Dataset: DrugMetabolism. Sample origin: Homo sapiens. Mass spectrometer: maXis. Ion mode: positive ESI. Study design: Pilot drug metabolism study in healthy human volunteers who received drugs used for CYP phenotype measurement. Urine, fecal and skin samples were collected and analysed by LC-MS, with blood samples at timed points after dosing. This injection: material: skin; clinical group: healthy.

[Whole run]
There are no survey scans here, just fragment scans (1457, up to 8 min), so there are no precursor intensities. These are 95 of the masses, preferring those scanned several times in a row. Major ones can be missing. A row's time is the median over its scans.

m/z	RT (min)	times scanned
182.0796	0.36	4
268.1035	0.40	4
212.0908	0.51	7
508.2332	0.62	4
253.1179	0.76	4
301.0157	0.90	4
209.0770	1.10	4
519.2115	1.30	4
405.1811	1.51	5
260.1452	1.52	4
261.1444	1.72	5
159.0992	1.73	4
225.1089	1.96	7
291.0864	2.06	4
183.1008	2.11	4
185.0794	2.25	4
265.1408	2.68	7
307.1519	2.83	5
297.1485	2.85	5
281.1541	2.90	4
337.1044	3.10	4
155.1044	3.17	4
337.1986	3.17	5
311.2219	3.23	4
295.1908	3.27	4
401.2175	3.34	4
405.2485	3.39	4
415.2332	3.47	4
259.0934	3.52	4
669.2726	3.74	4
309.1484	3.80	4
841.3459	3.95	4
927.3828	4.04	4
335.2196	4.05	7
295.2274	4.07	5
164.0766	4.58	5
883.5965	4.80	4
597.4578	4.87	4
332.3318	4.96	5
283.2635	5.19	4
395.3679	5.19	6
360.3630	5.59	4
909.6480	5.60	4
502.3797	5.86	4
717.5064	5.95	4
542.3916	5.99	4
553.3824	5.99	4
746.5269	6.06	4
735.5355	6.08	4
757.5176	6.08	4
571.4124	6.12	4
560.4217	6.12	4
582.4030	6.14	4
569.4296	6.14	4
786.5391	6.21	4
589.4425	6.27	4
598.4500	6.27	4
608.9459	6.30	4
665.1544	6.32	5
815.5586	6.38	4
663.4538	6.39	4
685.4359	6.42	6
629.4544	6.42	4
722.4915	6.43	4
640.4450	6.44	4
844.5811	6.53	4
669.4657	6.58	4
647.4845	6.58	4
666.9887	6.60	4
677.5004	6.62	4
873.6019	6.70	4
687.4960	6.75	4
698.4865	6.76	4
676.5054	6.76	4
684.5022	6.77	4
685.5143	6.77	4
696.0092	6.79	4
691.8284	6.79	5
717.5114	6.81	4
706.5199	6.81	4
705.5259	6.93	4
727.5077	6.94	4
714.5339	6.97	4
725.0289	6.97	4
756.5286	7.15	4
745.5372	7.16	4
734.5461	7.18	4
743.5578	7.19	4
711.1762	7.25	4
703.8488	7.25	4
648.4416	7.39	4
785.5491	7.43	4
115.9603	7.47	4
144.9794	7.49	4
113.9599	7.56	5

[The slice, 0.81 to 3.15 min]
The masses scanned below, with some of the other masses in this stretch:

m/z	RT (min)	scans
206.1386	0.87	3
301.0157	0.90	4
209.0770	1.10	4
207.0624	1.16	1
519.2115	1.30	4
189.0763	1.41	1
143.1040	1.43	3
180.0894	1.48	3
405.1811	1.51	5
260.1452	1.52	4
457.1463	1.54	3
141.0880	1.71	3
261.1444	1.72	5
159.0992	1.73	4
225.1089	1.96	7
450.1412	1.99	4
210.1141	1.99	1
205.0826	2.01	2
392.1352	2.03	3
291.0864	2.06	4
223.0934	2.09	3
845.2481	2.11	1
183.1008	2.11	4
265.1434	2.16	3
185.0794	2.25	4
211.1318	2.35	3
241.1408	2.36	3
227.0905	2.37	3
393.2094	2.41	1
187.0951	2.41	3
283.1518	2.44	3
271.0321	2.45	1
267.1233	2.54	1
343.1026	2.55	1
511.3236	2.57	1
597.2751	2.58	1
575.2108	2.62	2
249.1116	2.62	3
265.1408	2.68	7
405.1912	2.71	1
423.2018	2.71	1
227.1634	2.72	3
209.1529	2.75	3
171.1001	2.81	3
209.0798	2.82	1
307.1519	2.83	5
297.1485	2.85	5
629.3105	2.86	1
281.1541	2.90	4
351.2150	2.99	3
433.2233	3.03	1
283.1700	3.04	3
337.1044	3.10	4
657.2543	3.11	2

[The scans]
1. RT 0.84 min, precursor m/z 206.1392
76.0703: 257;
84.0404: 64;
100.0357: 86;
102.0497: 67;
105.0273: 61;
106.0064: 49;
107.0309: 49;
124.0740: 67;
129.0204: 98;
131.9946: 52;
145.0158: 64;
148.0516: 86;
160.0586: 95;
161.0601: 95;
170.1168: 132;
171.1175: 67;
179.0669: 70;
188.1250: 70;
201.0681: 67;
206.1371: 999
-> Best ion formula, uncertain: C9H20NO4+.

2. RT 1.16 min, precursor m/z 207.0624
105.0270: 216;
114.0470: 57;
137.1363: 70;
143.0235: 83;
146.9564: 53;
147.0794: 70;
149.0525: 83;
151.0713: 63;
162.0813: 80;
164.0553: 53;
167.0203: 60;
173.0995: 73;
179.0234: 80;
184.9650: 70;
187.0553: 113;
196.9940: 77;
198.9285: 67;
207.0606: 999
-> Mass differences fit HF to 187.0553, HNCO to 164.0553.

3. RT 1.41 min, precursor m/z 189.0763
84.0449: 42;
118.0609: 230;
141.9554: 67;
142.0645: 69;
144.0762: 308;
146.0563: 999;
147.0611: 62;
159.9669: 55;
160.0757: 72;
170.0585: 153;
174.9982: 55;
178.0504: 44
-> Candidate ion formulas, none certain: C8H13O5+, score 0.19.

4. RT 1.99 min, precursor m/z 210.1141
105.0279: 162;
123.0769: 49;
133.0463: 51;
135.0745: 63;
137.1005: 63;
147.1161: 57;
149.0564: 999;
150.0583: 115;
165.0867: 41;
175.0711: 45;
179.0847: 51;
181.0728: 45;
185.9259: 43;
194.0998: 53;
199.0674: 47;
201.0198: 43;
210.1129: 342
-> Composition C11H16NO3+; not identified further. A better scan would help confirm this. Some main peaks are unassigned, so the spectrum may be mixed.

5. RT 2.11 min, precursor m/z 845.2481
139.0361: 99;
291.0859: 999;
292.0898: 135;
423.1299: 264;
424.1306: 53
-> Composition C40H45O20+; not identified further. Class: Flavonoids.
Fragment ions:
291.0859 C15H15O6+

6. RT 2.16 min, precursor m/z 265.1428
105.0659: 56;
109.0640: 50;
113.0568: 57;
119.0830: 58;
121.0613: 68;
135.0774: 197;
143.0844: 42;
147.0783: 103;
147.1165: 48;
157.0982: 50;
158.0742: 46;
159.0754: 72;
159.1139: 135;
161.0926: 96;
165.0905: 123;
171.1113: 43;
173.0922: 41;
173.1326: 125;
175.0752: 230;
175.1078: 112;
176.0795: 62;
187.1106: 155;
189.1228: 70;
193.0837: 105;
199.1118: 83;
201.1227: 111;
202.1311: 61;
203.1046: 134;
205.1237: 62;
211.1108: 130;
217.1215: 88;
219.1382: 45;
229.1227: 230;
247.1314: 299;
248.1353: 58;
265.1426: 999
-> Composition C15H21O4+; not identified further.
Possible structures for C15H20O4 [M+H]+ (probability):
22% 14-Hydroxy-Parthenolide, C=C1C(=O)OC2C1CCC(CO)=CCCC1(C)OC21
8% Coronopilin, C=C1C(=O)OC2C1CCC(C)C1(O)CCC(=O)C21C
70% none of these
Fragment ions:
265.1426 C15H21O4+ precursor
247.1314 C15H19O3+ loss of H2O
229.1227 C15H17O2+ loss of 2 H2O
219.1382 C14H19O2+ loss of CH2O2
217.1215 C14H17O2+ loss of CH4O2
211.1108 C15H15O+ loss of 3 H2O
203.1046 C13H15O2+ loss of C2H6O2
199.1118 C14H15O+
193.0837 C11H13O3+ loss of C4H8O
187.1106 C13H15O+ loss of C2H6O3
175.0752 C11H11O2+ loss of C4H10O2
173.1326 C13H17+ loss of C2H4O4
165.0905 C10H13O2+
147.1165 C11H15+
147.0783 C10H11O+
143.0844 C11H11+
109.0640 C7H9O+

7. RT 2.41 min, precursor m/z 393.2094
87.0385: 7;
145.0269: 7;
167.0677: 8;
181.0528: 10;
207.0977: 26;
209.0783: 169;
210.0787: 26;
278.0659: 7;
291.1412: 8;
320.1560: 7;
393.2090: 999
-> Composition C16H34NaO9+; not identified further. Another ion of the same compound would help confirm this.

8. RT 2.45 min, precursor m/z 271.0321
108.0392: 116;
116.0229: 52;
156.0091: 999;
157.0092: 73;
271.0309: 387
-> Neutral formula C9H10N4O2S2 ([M+H]+); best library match sulfamethizole, SMILES Cc1nnc(NS(=O)(=O)c2ccc(N)cc2)s1. Compound class: Benzenoids > Benzene and substituted derivatives.

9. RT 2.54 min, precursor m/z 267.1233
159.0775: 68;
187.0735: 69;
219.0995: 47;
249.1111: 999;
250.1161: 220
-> Likely formula C14H18O5 ([M+H]+, ion C14H19O5+).
Fragment ions:
249.1111 C14H17O4+ loss of H2O
219.0995 C13H15O3+ loss of CH4O2
187.0735 C12H11O2+

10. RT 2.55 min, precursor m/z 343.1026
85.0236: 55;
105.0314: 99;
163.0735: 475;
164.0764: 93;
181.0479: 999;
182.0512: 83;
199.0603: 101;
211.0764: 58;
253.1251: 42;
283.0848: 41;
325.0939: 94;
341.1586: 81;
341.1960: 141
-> Composition C15H19O9+; not identified further.
Fragment ions:
211.0764 C14H11O2+
199.0603 C9H11O5+
181.0479 C9H9O4+
163.0735 C10H11O2+
105.0314 C7H5O+

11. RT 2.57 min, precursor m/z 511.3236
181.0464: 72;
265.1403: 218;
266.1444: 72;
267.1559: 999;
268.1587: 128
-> Composition C26H48NaO8+; not identified further.
Fragment ions:
181.0464 C7H10NaO4+

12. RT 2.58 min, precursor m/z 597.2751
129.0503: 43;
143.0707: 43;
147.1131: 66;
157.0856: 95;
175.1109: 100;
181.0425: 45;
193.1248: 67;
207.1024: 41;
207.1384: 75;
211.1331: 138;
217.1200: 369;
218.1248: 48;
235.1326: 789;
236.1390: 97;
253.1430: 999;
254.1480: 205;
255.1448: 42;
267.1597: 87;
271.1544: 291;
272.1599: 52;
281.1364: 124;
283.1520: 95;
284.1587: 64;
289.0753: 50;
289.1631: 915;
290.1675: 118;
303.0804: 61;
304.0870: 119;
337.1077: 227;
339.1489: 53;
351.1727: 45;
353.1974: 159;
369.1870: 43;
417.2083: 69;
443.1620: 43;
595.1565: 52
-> Likely formula C26H44O15 ([M+H]+, ion C26H45O15+).
Fragment ions:
417.2083 C20H33O9+
369.1870 C19H29O7+
353.1974 C19H29O6+
289.1631 C14H25O6+
289.0753 C8H17O11+
283.1520 C15H23O5+
281.1364 C15H21O5+
271.1544 C14H23O5+
267.1597 C15H23O4+
253.1430 C14H21O4+
235.1326 C14H19O3+
217.1200 C14H17O2+
211.1331 C12H19O3+
207.1384 C13H19O2+
207.1024 C12H15O3+
175.1109 C12H15O+
157.0856 C8H13O3+
143.0707 C7H11O3+

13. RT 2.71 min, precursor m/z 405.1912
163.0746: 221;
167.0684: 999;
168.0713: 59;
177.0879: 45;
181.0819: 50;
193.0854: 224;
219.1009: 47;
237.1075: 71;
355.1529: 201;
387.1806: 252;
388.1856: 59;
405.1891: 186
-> Composition C22H29O7+; not identified further.
Fragment ions:
405.1891 C22H29O7+ precursor
387.1806 C22H27O6+ loss of H2O
355.1529 C21H23O5+
219.1009 C13H15O3+
193.0854 C11H13O3+
167.0684 C9H11O3+
163.0746 C10H11O2+

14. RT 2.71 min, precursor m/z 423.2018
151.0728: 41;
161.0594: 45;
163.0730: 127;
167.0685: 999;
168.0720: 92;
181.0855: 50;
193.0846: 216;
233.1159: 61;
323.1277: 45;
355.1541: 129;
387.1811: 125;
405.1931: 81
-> [M+H]+ of C22H30O8; best candidate, uncertain: 5,5'-Dimethoxysecoisolariciresinol, COc1cc(CC(CO)C(CO)Cc2cc(OC)c(O)c(OC)c2)cc(OC)c1O. Class: Dibenzylbutane lignans.
Possible structures for C22H30O8 [M+H]+ (probability):
58% 5,5'-Dimethoxysecoisolariciresinol, COc1cc(CC(CO)C(CO)Cc2cc(OC)c(O)c(OC)c2)cc(OC)c1O
42% none of these
Fragment ions:
405.1931 C22H29O7+ loss of H2O
387.1811 C22H27O6+ loss of 2 H2O
355.1541 C21H23O5+
323.1277 C20H19O4+
233.1159 C14H17O3+
193.0846 C11H13O3+
181.0855 C10H13O3+
167.0685 C9H11O3+
163.0730 C10H11O2+
161.0594 C10H9O2+

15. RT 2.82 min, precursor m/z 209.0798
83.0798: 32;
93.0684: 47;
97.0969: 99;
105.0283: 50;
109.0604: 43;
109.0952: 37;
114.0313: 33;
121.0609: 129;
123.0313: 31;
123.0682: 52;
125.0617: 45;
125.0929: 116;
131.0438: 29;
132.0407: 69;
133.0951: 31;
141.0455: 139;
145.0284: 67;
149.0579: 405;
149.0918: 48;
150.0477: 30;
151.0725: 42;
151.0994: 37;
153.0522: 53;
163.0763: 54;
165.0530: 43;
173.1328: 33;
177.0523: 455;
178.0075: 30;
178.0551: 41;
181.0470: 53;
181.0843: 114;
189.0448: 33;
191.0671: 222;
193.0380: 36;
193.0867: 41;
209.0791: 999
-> Composition C11H13O4+; not identified further.
Possible structures for C11H12O4 [M+H]+ (probability):
10% Sinapaldehyde, COc1cc(C=CC=O)cc(OC)c1O
7% COC(=O)C1=COC2OCC3=CCC1C32
5% COC(=O)C1=CC2OC1(C)C1(CC1)C2=O
78% none of these
Fragment ions:
209.0791 C11H13O4+ precursor
181.0843 C10H13O3+ loss of CO
181.0470 C9H9O4+ loss of C2H4
177.0523 C10H9O3+ loss of CH4O
165.0530 C9H9O3+ loss of C2H4O
163.0763 C10H11O2+ loss of CH2O2
149.0579 C9H9O2+ loss of C2H4O2
145.0284 C9H5O2+
93.0684 C7H9+

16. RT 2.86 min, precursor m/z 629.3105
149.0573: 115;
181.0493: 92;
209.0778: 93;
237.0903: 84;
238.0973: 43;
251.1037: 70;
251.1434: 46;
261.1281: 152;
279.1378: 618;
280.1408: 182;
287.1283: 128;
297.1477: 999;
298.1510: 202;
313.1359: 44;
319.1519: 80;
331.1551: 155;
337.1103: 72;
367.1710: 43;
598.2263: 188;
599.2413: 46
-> Composition C38H45O8+; not identified further.
Fragment ions:
331.1551 C19H23O5+
319.1519 C18H23O5+
297.1477 C19H21O3+
287.1283 C17H19O4+
279.1378 C19H19O2+
261.1281 C19H17O+
251.1434 C18H19O+
251.1037 C17H15O2+
237.0903 C16H13O2+
209.0778 C11H13O4+
181.0493 C9H9O4+

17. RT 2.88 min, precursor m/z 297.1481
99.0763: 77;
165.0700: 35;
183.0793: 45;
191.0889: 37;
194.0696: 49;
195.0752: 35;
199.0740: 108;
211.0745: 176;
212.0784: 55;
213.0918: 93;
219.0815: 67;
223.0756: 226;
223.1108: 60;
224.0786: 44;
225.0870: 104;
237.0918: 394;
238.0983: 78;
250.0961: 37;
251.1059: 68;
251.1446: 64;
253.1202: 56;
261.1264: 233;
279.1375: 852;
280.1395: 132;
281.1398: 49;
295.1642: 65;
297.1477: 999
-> Composition C19H21O3+; not identified further.
Fragment ions:
297.1477 C19H21O3+ precursor
279.1375 C19H19O2+ loss of H2O
261.1264 C19H17O+ loss of 2 H2O
253.1202 C17H17O2+ loss of C2H4O
251.1446 C18H19O+ loss of CH2O2
251.1059 C17H15O2+ loss of C2H6O
237.0918 C16H13O2+ loss of C3H8O
223.1108 C16H15O+ loss of C3H6O2
223.0756 C15H11O2+ loss of C4H10O
219.0815 C16H11O+
213.0918 C14H13O2+ loss of C5H8O
211.0745 C14H11O2+ loss of C5H10O
199.0740 C13H11O2+ loss of C6H10O
183.0793 C13H11O+
165.0700 C13H9+

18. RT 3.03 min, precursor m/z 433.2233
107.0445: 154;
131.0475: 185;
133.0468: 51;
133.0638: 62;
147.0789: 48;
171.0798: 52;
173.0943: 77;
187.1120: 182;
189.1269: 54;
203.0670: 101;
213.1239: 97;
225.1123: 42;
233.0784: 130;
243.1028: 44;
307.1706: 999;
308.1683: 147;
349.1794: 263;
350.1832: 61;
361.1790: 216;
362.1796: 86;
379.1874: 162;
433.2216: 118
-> Likely formula C24H32O7 ([M+H]+, ion C24H33O7+).
Fragment ions:
379.1874 C24H27O4+ loss of 3 H2O
361.1790 C24H25O3+
349.1794 C23H25O3+
243.1028 C15H15O3+
233.0784 C13H13O4+
225.1123 C12H17O4+
189.1269 C13H17O+
187.1120 C13H15O+
173.0943 C12H13O+
171.0798 C12H11O+
147.0789 C10H11O+
133.0638 C9H9O+
131.0475 C9H7O+

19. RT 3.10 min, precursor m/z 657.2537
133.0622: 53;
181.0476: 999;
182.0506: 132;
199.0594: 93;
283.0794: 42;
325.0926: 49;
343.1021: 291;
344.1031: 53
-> Best ion formula, uncertain: C34H41O13+.
Fragment ions:
343.1021 C15H19O9+
325.0926 C15H17O8+
283.0794 C13H15O7+
199.0594 C9H11O5+
181.0476 C9H9O4+

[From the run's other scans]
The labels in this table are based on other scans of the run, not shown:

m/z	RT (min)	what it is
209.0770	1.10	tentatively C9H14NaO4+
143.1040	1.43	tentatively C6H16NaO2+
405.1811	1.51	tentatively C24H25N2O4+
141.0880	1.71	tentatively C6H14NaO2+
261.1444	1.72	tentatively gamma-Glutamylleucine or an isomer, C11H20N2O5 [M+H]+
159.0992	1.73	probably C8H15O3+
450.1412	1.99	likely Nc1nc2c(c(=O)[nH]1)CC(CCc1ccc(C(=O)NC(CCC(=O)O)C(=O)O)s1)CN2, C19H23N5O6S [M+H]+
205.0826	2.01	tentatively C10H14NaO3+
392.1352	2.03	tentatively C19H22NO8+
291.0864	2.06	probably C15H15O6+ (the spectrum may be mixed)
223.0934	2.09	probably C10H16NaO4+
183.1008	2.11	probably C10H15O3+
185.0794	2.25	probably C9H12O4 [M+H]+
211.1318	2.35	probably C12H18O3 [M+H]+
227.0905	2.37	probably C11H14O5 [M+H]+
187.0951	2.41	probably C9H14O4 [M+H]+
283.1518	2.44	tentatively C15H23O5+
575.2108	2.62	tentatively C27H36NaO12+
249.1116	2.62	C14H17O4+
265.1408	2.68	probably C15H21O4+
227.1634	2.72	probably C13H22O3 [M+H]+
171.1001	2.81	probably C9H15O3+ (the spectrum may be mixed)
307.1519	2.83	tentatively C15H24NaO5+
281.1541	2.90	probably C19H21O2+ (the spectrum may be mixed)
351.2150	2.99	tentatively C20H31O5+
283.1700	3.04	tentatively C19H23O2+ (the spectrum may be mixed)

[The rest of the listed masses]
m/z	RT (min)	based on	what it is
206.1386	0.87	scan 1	tentatively C9H20NO4+
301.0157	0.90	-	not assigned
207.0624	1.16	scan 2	not assigned
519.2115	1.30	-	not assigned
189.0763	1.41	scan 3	not assigned
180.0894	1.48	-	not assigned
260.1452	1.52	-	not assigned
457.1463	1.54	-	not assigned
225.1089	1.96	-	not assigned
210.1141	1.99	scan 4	probably C11H16NO3+ (the spectrum may be mixed)
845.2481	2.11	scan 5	C40H45O20+
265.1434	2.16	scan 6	C15H21O4+
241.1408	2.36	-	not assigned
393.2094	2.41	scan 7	probably C16H34NaO9+
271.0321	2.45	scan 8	putatively sulfamethizole, C9H10N4O2S2 [M+H]+, often an added standard
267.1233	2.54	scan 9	probably C14H18O5 [M+H]+
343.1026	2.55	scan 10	C15H19O9+
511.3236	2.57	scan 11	C26H48NaO8+
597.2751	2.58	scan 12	probably C26H44O15 [M+H]+
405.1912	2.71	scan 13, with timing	probably [M+H-H2O]+ of the molecule that gives 423.2018 (tentatively 5,5'-Dimethoxysecoisolariciresinol)
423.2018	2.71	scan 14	tentatively 5,5'-Dimethoxysecoisolariciresinol, C22H30O8 [M+H]+
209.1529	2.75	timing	probably [M+H-H2O]+ of the molecule that gives 227.1634 (C13H22O3)
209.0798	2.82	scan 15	C11H13O4+
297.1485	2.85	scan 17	C19H21O3+
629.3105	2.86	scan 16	C38H45O8+
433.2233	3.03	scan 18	probably C24H32O7 [M+H]+
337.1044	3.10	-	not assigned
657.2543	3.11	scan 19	tentatively C34H41O13+

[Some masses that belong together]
- At 2.71 min, 2 masses probably come from one molecule, tentatively 5,5'-Dimethoxysecoisolariciresinol (C22H30O8): 423.2018 [M+H]+ and 405.1912 [M+H-H2O]+.
- At 2.72 min, 2 masses probably come from one molecule, C13H22O3: 227.1634 [M+H]+ and 209.1529 [M+H-H2O]+.